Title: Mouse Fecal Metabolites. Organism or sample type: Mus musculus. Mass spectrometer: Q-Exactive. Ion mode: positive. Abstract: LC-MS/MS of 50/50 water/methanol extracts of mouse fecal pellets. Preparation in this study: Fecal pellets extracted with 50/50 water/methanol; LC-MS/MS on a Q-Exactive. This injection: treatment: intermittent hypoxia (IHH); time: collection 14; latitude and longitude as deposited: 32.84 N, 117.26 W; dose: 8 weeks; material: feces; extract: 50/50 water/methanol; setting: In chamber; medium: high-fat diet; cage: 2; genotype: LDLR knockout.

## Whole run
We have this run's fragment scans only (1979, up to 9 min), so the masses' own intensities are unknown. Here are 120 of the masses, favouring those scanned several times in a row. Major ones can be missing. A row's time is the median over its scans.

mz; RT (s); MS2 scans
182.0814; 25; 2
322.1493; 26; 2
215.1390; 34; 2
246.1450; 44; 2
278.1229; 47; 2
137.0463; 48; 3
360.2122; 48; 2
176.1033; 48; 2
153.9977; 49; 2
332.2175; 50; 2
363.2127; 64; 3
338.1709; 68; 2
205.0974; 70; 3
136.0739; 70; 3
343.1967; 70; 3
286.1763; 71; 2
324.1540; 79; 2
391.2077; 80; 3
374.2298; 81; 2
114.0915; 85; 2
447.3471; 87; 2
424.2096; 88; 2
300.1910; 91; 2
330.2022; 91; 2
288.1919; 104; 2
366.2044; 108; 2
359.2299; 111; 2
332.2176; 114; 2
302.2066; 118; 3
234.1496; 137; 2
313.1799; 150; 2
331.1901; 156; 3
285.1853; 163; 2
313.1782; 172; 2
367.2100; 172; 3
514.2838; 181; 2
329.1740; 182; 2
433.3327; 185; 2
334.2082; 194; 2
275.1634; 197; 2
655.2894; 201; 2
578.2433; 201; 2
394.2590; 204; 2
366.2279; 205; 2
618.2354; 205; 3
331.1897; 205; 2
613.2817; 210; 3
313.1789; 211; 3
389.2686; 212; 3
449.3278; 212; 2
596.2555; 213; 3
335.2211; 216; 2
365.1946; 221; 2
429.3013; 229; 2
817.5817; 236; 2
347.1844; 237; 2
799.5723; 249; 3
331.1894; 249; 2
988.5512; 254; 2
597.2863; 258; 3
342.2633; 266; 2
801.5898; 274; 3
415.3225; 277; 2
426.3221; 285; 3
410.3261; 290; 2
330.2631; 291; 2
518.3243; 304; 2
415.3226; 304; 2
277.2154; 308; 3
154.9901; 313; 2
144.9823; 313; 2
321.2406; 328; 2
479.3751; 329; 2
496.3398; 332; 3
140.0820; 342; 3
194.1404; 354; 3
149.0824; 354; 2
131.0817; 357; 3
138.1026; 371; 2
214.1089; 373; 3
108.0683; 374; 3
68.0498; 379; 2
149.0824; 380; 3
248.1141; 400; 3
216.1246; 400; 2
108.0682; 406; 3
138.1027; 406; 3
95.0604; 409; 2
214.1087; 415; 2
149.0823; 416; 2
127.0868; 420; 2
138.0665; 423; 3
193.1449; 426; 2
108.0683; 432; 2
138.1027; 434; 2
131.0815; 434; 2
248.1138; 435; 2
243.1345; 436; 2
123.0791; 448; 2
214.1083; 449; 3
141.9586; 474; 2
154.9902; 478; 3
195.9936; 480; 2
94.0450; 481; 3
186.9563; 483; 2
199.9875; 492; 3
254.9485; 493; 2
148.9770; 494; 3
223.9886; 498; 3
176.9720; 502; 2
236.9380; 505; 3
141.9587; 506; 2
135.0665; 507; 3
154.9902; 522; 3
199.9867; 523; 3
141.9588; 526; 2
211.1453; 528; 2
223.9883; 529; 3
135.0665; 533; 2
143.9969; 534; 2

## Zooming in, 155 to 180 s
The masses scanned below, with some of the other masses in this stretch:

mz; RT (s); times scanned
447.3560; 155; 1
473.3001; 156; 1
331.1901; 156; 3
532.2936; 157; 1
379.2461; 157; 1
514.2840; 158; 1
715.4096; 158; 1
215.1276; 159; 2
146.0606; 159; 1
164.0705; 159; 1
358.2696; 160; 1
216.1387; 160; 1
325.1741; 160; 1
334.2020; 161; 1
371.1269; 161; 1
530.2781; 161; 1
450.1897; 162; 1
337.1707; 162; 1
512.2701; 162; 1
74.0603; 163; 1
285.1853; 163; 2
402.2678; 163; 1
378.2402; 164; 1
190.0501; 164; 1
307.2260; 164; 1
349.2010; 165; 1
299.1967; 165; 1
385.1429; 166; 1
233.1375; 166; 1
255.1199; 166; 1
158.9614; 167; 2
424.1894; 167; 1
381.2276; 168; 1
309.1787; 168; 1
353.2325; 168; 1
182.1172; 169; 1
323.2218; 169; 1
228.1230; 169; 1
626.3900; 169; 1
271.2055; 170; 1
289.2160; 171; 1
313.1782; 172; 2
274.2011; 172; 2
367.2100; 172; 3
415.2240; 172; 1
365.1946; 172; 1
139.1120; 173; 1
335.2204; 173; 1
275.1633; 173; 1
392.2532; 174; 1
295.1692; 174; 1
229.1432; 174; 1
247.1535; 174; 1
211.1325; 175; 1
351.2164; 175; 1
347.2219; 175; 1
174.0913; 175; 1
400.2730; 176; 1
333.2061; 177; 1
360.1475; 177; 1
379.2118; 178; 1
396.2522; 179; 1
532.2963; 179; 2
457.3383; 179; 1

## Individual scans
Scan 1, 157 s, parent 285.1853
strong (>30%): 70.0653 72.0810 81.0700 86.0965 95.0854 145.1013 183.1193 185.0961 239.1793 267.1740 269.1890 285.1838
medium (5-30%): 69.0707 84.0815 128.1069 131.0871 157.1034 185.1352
Losses from the precursor: H2O to 267.1740, CH2O2 to 239.1793. By mass alone: 145.1013 C11H13+, 95.0854 C7H11+, 86.0965 C5H12N+, 84.0815 C5H10N+, 81.0700 C6H9+, 72.0810 C4H10N+, 70.0653 C4H8N+, 69.0707 C5H9+. Commonly read as 86.0965 (leucine or isoleucine immonium), 84.0815 (lysine or pipecolate immonium), 70.0653 (proline immonium), though other structures fit.

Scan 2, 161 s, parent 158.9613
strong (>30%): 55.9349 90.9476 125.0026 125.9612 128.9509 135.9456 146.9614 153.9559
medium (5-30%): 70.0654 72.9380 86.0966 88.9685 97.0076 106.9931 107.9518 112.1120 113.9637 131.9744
Likely salt cluster ion.

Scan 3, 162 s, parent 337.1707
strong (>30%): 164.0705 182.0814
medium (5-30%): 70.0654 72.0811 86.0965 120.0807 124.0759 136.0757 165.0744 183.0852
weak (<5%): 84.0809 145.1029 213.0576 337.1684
By mass alone: 120.0807 C8H10N+, 86.0965 C5H12N+, 72.0811 C4H10N+, 70.0654 C4H8N+. Commonly read as 86.0965 (leucine or isoleucine immonium), though other structures fit.

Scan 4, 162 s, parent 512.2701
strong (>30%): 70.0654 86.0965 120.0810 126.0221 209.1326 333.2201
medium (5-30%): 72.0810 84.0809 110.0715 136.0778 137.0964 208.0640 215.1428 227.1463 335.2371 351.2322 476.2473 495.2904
Best ion formula, uncertain: C26H42NO7S+. This scan alone may not settle the call.
Peak formulas, by exact mass: m/z 476.2473 C26H38NO5S+ (loss of 2 H2O); m/z 351.2322 C24H31O2+; m/z 335.2371 C24H31O+; m/z 333.2201 C24H29O+; m/z 227.1463 C13H23OS+; m/z 215.1428 C15H19O+; m/z 209.1326 C16H17+; m/z 208.0640 C7H14NO4S+; m/z 137.0964 C9H13O+; m/z 136.0778 C5H14NOS+; m/z 126.0221 C2H8NO3S+; m/z 120.0810 C8H10N+; m/z 86.0965 C5H12N+; m/z 84.0809 C5H10N+; m/z 72.0810 C4H10N+; m/z 70.0654 C4H8N+

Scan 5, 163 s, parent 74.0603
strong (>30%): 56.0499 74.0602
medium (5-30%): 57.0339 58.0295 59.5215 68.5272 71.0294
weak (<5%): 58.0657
Ion C3H8NO+, likely [M+H]+ of C3H7NO; structure open.
Peak formulas, by exact mass: m/z 74.0602 C3H8NO+ precursor; m/z 58.0295 C2H4NO+ (loss of CH4); m/z 57.0339 C3H5O+ (loss of NH3); m/z 56.0499 C3H6N+ (loss of H2O)
Possible structures for C3H7NO [M+H]+ (probability): Aminoacetone, CC(=O)CN: 42%; Acetone oxime, CC(C)=NO: 6%; N-Methylacetamide, CNC(C)=O: 3%; 3-Aminopropanal, NCCC=O: 3%; not listed: 46%

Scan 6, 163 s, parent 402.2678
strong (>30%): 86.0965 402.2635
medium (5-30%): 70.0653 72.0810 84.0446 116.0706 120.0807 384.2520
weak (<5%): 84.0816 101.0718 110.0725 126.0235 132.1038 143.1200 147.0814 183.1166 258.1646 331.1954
By mass alone: 120.0807 C8H10N+, 116.0706 C5H10NO2+, 101.0718 C4H9N2O+, 86.0965 C5H12N+, 84.0816 C5H10N+, 84.0446 C4H6NO+, 72.0810 C4H10N+, 70.0653 C4H8N+. Commonly read as 120.0807 (phenylalanine immonium), 86.0965 (leucine or isoleucine immonium), 84.0446 (glutamate or glutamine fragment), though other structures fit.

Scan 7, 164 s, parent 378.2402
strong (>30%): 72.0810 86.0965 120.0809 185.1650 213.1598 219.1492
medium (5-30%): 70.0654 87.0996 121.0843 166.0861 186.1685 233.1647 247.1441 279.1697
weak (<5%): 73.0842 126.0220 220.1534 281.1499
Ion C20H32N3O4+, likely [M+H]+ of C20H31N3O4; structure open. Class: Polypeptides.
Peak formulas, by exact mass: m/z 281.1499 C14H21N2O4+ (loss of C6H11N); m/z 279.1697 C15H23N2O3+ (loss of C5H9NO); m/z 247.1441 C14H19N2O2+; m/z 233.1647 C14H21N2O+; m/z 219.1492 C13H19N2O+; m/z 213.1598 C11H21N2O2+; m/z 185.1650 C10H21N2O+; m/z 166.0861 C9H12NO2+; m/z 120.0809 C8H10N+; m/z 86.0965 C5H12N+; m/z 72.0810 C4H10N+; m/z 70.0654 C4H8N+
Possible structures for C20H31N3O4 [M+H]+ (probability): Val-Leu-Phe, CC(C)CC(NC(=O)C(N)C(C)C)C(=O)NC(Cc1ccccc1)C(=O)O: 19%; Val-Ile-Phe, CCC(C)C(NC(=O)C(N)C(C)C)C(=O)NC(Cc1ccccc1)C(=O)O: 8%; not listed: 73%

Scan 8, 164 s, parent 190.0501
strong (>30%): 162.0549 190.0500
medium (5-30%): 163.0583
[M+H]+ of C10H7NO3, probably Kynurenic acid, O=C(O)c1cc(=O)c2ccccc2[nH]1. Class: Quinolines and derivatives.
Peak formulas, by exact mass: m/z 190.0500 C10H8NO3+ precursor; m/z 162.0549 C9H8NO2+ (loss of CO)
Possible structures for C10H7NO3 [M+H]+ (probability): Kynurenic acid, O=C(O)c1cc(=O)c2ccccc2[nH]1: 79%; 8-hydroxy-2-quinolinecarboxylic acid, O=C(O)c1ccc2cccc(O)c2n1: 5%; not listed: 16%

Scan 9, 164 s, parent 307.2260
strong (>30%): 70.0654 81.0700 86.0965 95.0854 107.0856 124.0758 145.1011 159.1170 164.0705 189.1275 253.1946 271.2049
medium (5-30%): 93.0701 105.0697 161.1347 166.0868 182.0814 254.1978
Losses from the precursor: 2 H2O to 271.2049, 3 H2O to 253.1946. By mass alone: 159.1170 C12H15+, 145.1011 C11H13+, 107.0856 C8H11+, 105.0697 C8H9+, 95.0854 C7H11+, 93.0701 C7H9+, 86.0965 C5H12N+, 81.0700 C6H9+, 70.0654 C4H8N+. Commonly read as 86.0965 (leucine or isoleucine immonium), 70.0654 (proline immonium), though other structures fit.

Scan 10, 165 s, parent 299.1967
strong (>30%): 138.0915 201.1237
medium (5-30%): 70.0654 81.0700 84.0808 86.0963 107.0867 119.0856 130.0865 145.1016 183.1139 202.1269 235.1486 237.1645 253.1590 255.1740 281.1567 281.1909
Best ion formula, uncertain: C15H27N2O4+.
Peak formulas, by exact mass: m/z 201.1237 C9H17N2O3+ (loss of C6H10O); m/z 183.1139 C9H15N2O2+; m/z 145.1016 C11H13+; m/z 138.0915 C8H12NO+; m/z 130.0865 C6H12NO2+; m/z 119.0856 C9H11+; m/z 107.0867 C8H11+; m/z 86.0963 C5H12N+; m/z 84.0808 C5H10N+; m/z 81.0700 C6H9+; m/z 70.0654 C4H8N+

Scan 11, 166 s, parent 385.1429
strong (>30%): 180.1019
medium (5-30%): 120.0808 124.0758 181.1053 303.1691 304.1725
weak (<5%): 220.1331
By mass alone: 120.0808 C8H10N+. Candidate ion formulas, none certain: C17H25N2O6S+, score 0.19.

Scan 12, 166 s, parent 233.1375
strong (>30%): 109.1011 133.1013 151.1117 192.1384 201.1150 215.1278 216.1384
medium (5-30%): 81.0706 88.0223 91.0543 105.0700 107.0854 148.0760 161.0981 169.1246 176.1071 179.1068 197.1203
Losses from the precursor: H2O to 215.1278, 3 H2O to 179.1068. By mass alone: 133.1013 C10H13+, 109.1011 C8H13+, 107.0854 C8H11+, 105.0700 C8H9+, 91.0543 C7H7+, 81.0706 C6H9+. Commonly read as 91.0543 (benzyl or tropylium), though other structures fit. Candidate ion formulas, none certain: C12H17N4O+, score 0.21.

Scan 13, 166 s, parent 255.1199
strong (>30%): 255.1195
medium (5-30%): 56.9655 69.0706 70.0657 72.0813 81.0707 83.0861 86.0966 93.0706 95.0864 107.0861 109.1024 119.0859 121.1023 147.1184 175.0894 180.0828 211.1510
By mass alone: 119.0859 C9H11+, 109.1024 C8H13+, 95.0864 C7H11+, 93.0706 C7H9+, 86.0966 C5H12N+, 83.0861 C6H11+, 81.0707 C6H9+, 69.0706 C5H9+. Commonly read as 86.0966 (leucine or isoleucine immonium), though other structures fit.

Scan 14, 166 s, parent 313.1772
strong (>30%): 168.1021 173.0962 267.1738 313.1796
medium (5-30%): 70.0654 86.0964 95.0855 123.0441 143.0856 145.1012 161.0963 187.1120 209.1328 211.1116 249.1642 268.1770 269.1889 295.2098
Losses from the precursor: CO2 to 269.1889, CH2O2 to 267.1738. By mass alone: 145.1012 C11H13+, 143.0856 C11H11+, 95.0855 C7H11+, 86.0964 C5H12N+, 70.0654 C4H8N+.

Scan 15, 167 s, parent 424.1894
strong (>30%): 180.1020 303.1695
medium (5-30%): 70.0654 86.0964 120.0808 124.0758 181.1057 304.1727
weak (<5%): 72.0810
By mass alone: 120.0808 C8H10N+, 86.0964 C5H12N+, 70.0654 C4H8N+. Candidate ion formulas, none certain: C20H30N3O5S+, score 0.11.

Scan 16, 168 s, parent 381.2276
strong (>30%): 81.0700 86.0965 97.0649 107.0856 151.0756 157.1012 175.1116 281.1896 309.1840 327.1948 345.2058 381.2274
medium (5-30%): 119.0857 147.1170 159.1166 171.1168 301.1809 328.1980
Losses from the precursor: 2 H2O to 345.2058, 3 H2O to 327.1948. By mass alone: 171.1168 C13H15+, 159.1166 C12H15+, 157.1012 C12H13+, 147.1170 C11H15+, 119.0857 C9H11+, 107.0856 C8H11+, 86.0965 C5H12N+, 81.0700 C6H9+. Commonly read as 86.0965 (leucine or isoleucine immonium), though other structures fit. Candidate ion formulas, none certain: C22H29N4O2+, score 0.17.

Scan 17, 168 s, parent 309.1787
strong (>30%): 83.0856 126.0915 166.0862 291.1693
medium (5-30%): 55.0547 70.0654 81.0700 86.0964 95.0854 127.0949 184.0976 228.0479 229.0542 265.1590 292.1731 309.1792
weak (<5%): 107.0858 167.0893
Best ion formula, uncertain: C16H25N2O4+. This spectrum alone may not be enough to confirm it.
Peak formulas, by exact mass: m/z 309.1792 C16H25N2O4+ precursor; m/z 291.1693 C16H23N2O3+ (loss of H2O); m/z 184.0976 C9H14NO3+; m/z 166.0862 C9H12NO2+; m/z 126.0915 C7H12NO+; m/z 107.0858 C8H11+; m/z 95.0854 C7H11+; m/z 86.0964 C5H12N+; m/z 83.0856 C6H11+; m/z 81.0700 C6H9+; m/z 70.0654 C4H8N+; m/z 55.0547 C4H7+

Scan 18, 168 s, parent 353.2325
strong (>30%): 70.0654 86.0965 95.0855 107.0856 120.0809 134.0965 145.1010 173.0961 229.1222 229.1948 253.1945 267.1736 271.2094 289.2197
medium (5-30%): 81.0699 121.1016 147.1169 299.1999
Losses from the precursor: 3 H2O to 299.1999. By mass alone: 147.1169 C11H15+, 145.1010 C11H13+, 134.0965 C9H12N+, 121.1016 C9H13+, 120.0809 C8H10N+, 107.0856 C8H11+, 95.0855 C7H11+, 86.0965 C5H12N+, 81.0699 C6H9+, 70.0654 C4H8N+. Commonly read as 120.0809 (phenylalanine immonium), 86.0965 (leucine or isoleucine immonium), 70.0654 (proline immonium), though other structures fit. Candidate ion formulas, none certain: C21H29N4O+, score 0.21.

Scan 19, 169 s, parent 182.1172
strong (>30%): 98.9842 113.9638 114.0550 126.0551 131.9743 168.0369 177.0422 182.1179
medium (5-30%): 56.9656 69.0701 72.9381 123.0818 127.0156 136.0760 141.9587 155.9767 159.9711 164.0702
Best ion formula, uncertain: C10H16NO2+. This scan alone may not settle the call. Some main peaks are unassigned, so the spectrum may be mixed.

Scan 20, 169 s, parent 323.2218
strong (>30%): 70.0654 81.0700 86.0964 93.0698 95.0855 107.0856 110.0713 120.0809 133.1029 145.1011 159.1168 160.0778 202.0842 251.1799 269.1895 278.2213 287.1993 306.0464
Losses from the precursor: 2 H2O to 287.1993, 3 H2O to 269.1895. By mass alone: 159.1168 C12H15+, 145.1011 C11H13+, 120.0809 C8H10N+, 107.0856 C8H11+, 95.0855 C7H11+, 93.0698 C7H9+, 86.0964 C5H12N+, 81.0700 C6H9+, 70.0654 C4H8N+. Commonly read as 120.0809 (phenylalanine immonium), 86.0964 (leucine or isoleucine immonium), 70.0654 (proline immonium), though other structures fit.

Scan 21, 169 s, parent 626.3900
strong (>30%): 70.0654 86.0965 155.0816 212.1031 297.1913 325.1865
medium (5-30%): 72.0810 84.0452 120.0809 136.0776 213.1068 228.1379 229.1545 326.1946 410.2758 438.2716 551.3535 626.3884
Tentatively CCC(C)C(NC(=O)CNC(=O)C(CC(C)C)NC(=O)C1CCCN1)C(=O)NC(C(=O)NCC(=O)NCC(=O)O)C(C)CC or a related isomer (C29H51N7O8, [M+H]+). Class: Polypeptides.
Peak formulas, by exact mass: m/z 626.3884 C29H52N7O8+ precursor; m/z 551.3535 C27H47N6O6+ (loss of C2H5NO2); m/z 229.1545 C11H21N2O3+; m/z 228.1379 C15H18NO+; m/z 212.1031 C9H14N3O3+; m/z 155.0816 C7H11N2O2+; m/z 120.0809 C8H10N+; m/z 86.0965 C5H12N+; m/z 84.0452 C4H6NO+; m/z 72.0810 C4H10N+; m/z 70.0654 C4H8N+

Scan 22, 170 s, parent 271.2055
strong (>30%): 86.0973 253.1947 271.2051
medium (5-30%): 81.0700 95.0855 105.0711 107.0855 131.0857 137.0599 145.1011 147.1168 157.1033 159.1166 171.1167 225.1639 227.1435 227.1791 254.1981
Losses from the precursor: H2O to 253.1947, C2H6O to 225.1639. By mass alone: 159.1166 C12H15+, 147.1168 C11H15+, 145.1011 C11H13+, 131.0857 C10H11+, 107.0855 C8H11+, 105.0711 C8H9+, 95.0855 C7H11+, 81.0700 C6H9+.

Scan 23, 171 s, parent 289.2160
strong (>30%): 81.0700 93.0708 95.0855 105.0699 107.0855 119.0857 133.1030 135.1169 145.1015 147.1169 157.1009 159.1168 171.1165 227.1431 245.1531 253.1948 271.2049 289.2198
Losses from the precursor: H2O to 271.2049, 2 H2O to 253.1948. By mass alone: 159.1168 C12H15+, 157.1009 C12H13+, 147.1169 C11H15+, 145.1015 C11H13+, 135.1169 C10H15+, 119.0857 C9H11+, 107.0855 C8H11+, 105.0699 C8H9+, 95.0855 C7H11+, 93.0708 C7H9+, 81.0700 C6H9+.

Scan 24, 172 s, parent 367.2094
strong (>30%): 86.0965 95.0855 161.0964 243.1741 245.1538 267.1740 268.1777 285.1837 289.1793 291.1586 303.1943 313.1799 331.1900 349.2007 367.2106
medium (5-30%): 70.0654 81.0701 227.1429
Losses from the precursor: H2O to 349.2007, 2 H2O to 331.1900, 3 H2O to 313.1799, CH2O2 + H2O to 303.1943. By mass alone: 95.0855 C7H11+, 86.0965 C5H12N+, 81.0701 C6H9+, 70.0654 C4H8N+. Commonly read as 86.0965 (leucine or isoleucine immonium), 70.0654 (proline immonium), though other structures fit.

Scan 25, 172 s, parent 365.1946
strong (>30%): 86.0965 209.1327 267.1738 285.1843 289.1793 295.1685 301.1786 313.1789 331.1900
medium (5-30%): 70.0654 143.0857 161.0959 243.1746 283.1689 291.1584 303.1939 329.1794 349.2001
Losses from the precursor: CH2O2 + H2O to 301.1786. By mass alone: 143.0857 C11H11+, 86.0965 C5H12N+, 70.0654 C4H8N+. Commonly read as 86.0965 (leucine or isoleucine immonium), 70.0654 (proline immonium), though other structures fit.

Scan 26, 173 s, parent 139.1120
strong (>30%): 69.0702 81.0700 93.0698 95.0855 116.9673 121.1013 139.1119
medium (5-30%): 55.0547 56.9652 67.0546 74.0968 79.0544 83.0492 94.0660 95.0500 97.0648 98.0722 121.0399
Ion C9H15O+, likely [M+H]+ of C9H14O; structure open.
Peak formulas, by exact mass: m/z 139.1119 C9H15O+ precursor; m/z 121.1013 C9H13+ (loss of H2O); m/z 97.0648 C6H9O+ (loss of C3H6); m/z 95.0855 C7H11+ (loss of C2H4O); m/z 95.0500 C6H7O+ (loss of C3H8); m/z 93.0698 C7H9+ (loss of C2H6O); m/z 83.0492 C5H7O+ (loss of C4H8); m/z 81.0700 C6H9+ (loss of C3H6O); m/z 79.0544 C6H7+ (loss of C3H8O); m/z 69.0702 C5H9+ (loss of C4H6O); m/z 67.0546 C5H7+ (loss of C4H8O); m/z 55.0547 C4H7+ (loss of C5H8O)
Possible structures for C9H14O [M+H]+ (probability): Trans,cis-2,6-Nonadienal, CCC=CCCC=CC=O: 6%; 2-prop-2-enylcyclohexan-1-one, C=CCC1CCCCC1=O: 4%; not listed: 90%

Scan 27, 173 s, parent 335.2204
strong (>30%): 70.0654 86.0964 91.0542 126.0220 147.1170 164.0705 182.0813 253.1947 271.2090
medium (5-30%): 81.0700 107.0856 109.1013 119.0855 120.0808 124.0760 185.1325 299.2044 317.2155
By mass alone: 147.1170 C11H15+, 120.0808 C8H10N+, 119.0855 C9H11+, 109.1013 C8H13+, 107.0856 C8H11+, 91.0542 C7H7+, 86.0964 C5H12N+, 81.0700 C6H9+, 70.0654 C4H8N+. Commonly read as 120.0808 (phenylalanine immonium), 91.0542 (benzyl or tropylium), 86.0964 (leucine or isoleucine immonium), though other structures fit.

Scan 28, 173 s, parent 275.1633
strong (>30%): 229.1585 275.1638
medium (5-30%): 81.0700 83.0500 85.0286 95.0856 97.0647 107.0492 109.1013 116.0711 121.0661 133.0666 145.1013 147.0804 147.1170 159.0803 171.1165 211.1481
Losses from the precursor: CH2O2 to 229.1585, CH2O2 + H2O to 211.1481. By mass alone: 147.1170 C11H15+, 145.1013 C11H13+, 109.1013 C8H13+, 95.0856 C7H11+, 85.0286 C4H5O2+, 83.0500 C5H7O+, 81.0700 C6H9+.

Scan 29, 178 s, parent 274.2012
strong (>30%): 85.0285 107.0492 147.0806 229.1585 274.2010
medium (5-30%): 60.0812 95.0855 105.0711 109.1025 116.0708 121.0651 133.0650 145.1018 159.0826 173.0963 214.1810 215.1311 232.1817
Probably CAR 7:0, C14H27NO4, as [M+H]+.
Peak formulas, by exact mass: m/z 274.2010 C14H28NO4+ precursor; m/z 214.1810 C12H24NO2+ (loss of C2H4O2); m/z 147.0806 C10H11O+; m/z 145.1018 C11H13+; m/z 133.0650 C9H9O+; m/z 121.0651 C8H9O+; m/z 116.0708 C5H10NO2+; m/z 109.1025 C8H13+; m/z 107.0492 C7H7O+; m/z 105.0711 C8H9+; m/z 95.0855 C7H11+; m/z 85.0285 C4H5O2+; m/z 60.0812 C3H10N+

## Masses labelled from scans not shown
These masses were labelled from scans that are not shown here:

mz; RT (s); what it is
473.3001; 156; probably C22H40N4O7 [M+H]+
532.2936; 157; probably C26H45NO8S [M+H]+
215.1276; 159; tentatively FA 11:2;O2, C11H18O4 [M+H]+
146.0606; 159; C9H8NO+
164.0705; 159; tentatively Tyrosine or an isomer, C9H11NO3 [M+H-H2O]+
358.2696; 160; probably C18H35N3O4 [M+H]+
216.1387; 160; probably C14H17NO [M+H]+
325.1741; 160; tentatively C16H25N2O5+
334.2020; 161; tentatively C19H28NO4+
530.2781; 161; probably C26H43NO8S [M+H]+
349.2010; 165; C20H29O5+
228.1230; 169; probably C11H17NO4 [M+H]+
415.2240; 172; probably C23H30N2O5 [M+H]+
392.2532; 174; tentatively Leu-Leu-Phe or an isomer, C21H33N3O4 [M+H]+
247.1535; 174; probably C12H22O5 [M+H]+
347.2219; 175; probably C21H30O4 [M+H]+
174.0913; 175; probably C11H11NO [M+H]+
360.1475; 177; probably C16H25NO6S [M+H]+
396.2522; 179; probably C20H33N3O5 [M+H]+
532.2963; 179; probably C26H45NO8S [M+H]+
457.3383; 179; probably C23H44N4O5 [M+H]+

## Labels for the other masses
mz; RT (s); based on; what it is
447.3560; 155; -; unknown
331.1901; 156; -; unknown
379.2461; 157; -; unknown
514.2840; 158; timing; probably [M+H-H2O]+ of the molecule that gives 532.2936 (C26H45NO8S)
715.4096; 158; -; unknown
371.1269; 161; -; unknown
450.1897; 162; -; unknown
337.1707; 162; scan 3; unknown
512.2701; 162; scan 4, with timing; probably [M+H-H2O]+ of the molecule that gives 530.2781 (C26H43NO8S)
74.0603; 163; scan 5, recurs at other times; probably C3H7NO [M+H]+ (perhaps background, or a peak's tail)
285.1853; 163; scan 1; unknown
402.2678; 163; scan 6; unknown
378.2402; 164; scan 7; probably C20H31N3O4 [M+H]+
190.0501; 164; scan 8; likely Kynurenic acid, C10H7NO3 [M+H]+
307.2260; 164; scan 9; unknown
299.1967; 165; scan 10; tentatively C15H27N2O4+
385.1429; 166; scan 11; unknown
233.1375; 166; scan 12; unknown
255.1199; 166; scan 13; unknown
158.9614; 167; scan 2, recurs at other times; probably a salt cluster ion (perhaps background, or a peak's tail)
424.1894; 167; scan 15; unknown
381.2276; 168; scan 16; unknown
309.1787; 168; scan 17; tentatively C16H25N2O4+
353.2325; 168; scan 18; unknown
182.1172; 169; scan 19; tentatively C10H16NO2+ (the spectrum may be mixed)
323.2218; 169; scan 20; unknown
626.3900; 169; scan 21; tentatively CCC(C)C(NC(=O)CNC(=O)C(CC(C)C)NC(=O)C1CCCN1)C(=O)NC(C(=O)NCC(=O)NCC(=O)O)C(C)CC or an isomer, C29H51N7O8 [M+H]+
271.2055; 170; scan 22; unknown
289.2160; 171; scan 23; unknown
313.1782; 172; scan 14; unknown
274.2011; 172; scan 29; likely CAR 7:0, C14H27NO4 [M+H]+
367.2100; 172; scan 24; unknown
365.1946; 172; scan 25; unknown
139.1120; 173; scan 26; probably C9H14O [M+H]+
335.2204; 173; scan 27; unknown
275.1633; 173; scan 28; unknown
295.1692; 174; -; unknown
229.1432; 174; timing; probably [M+H-H2O]+ of the molecule that gives 247.1535 (C12H22O5)
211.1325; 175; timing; probably [M+H-2H2O]+ of the molecule that gives 247.1535 (C12H22O5)
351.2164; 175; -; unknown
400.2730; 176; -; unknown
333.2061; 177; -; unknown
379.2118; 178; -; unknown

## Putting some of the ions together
- At 157 s, 2 masses probably come from one molecule, C26H45NO8S: 532.2936 [M+H]+ and 514.2840 [M+H-H2O]+.
- At 161 s, 2 masses probably come from one molecule, C26H43NO8S: 530.2781 [M+H]+ and 512.2701 [M+H-H2O]+.
- At 174 s, 3 masses probably come from one molecule, C12H22O5: 247.1535 [M+H]+, 229.1432 [M+H-H2O]+ and 211.1325 [M+H-2H2O]+.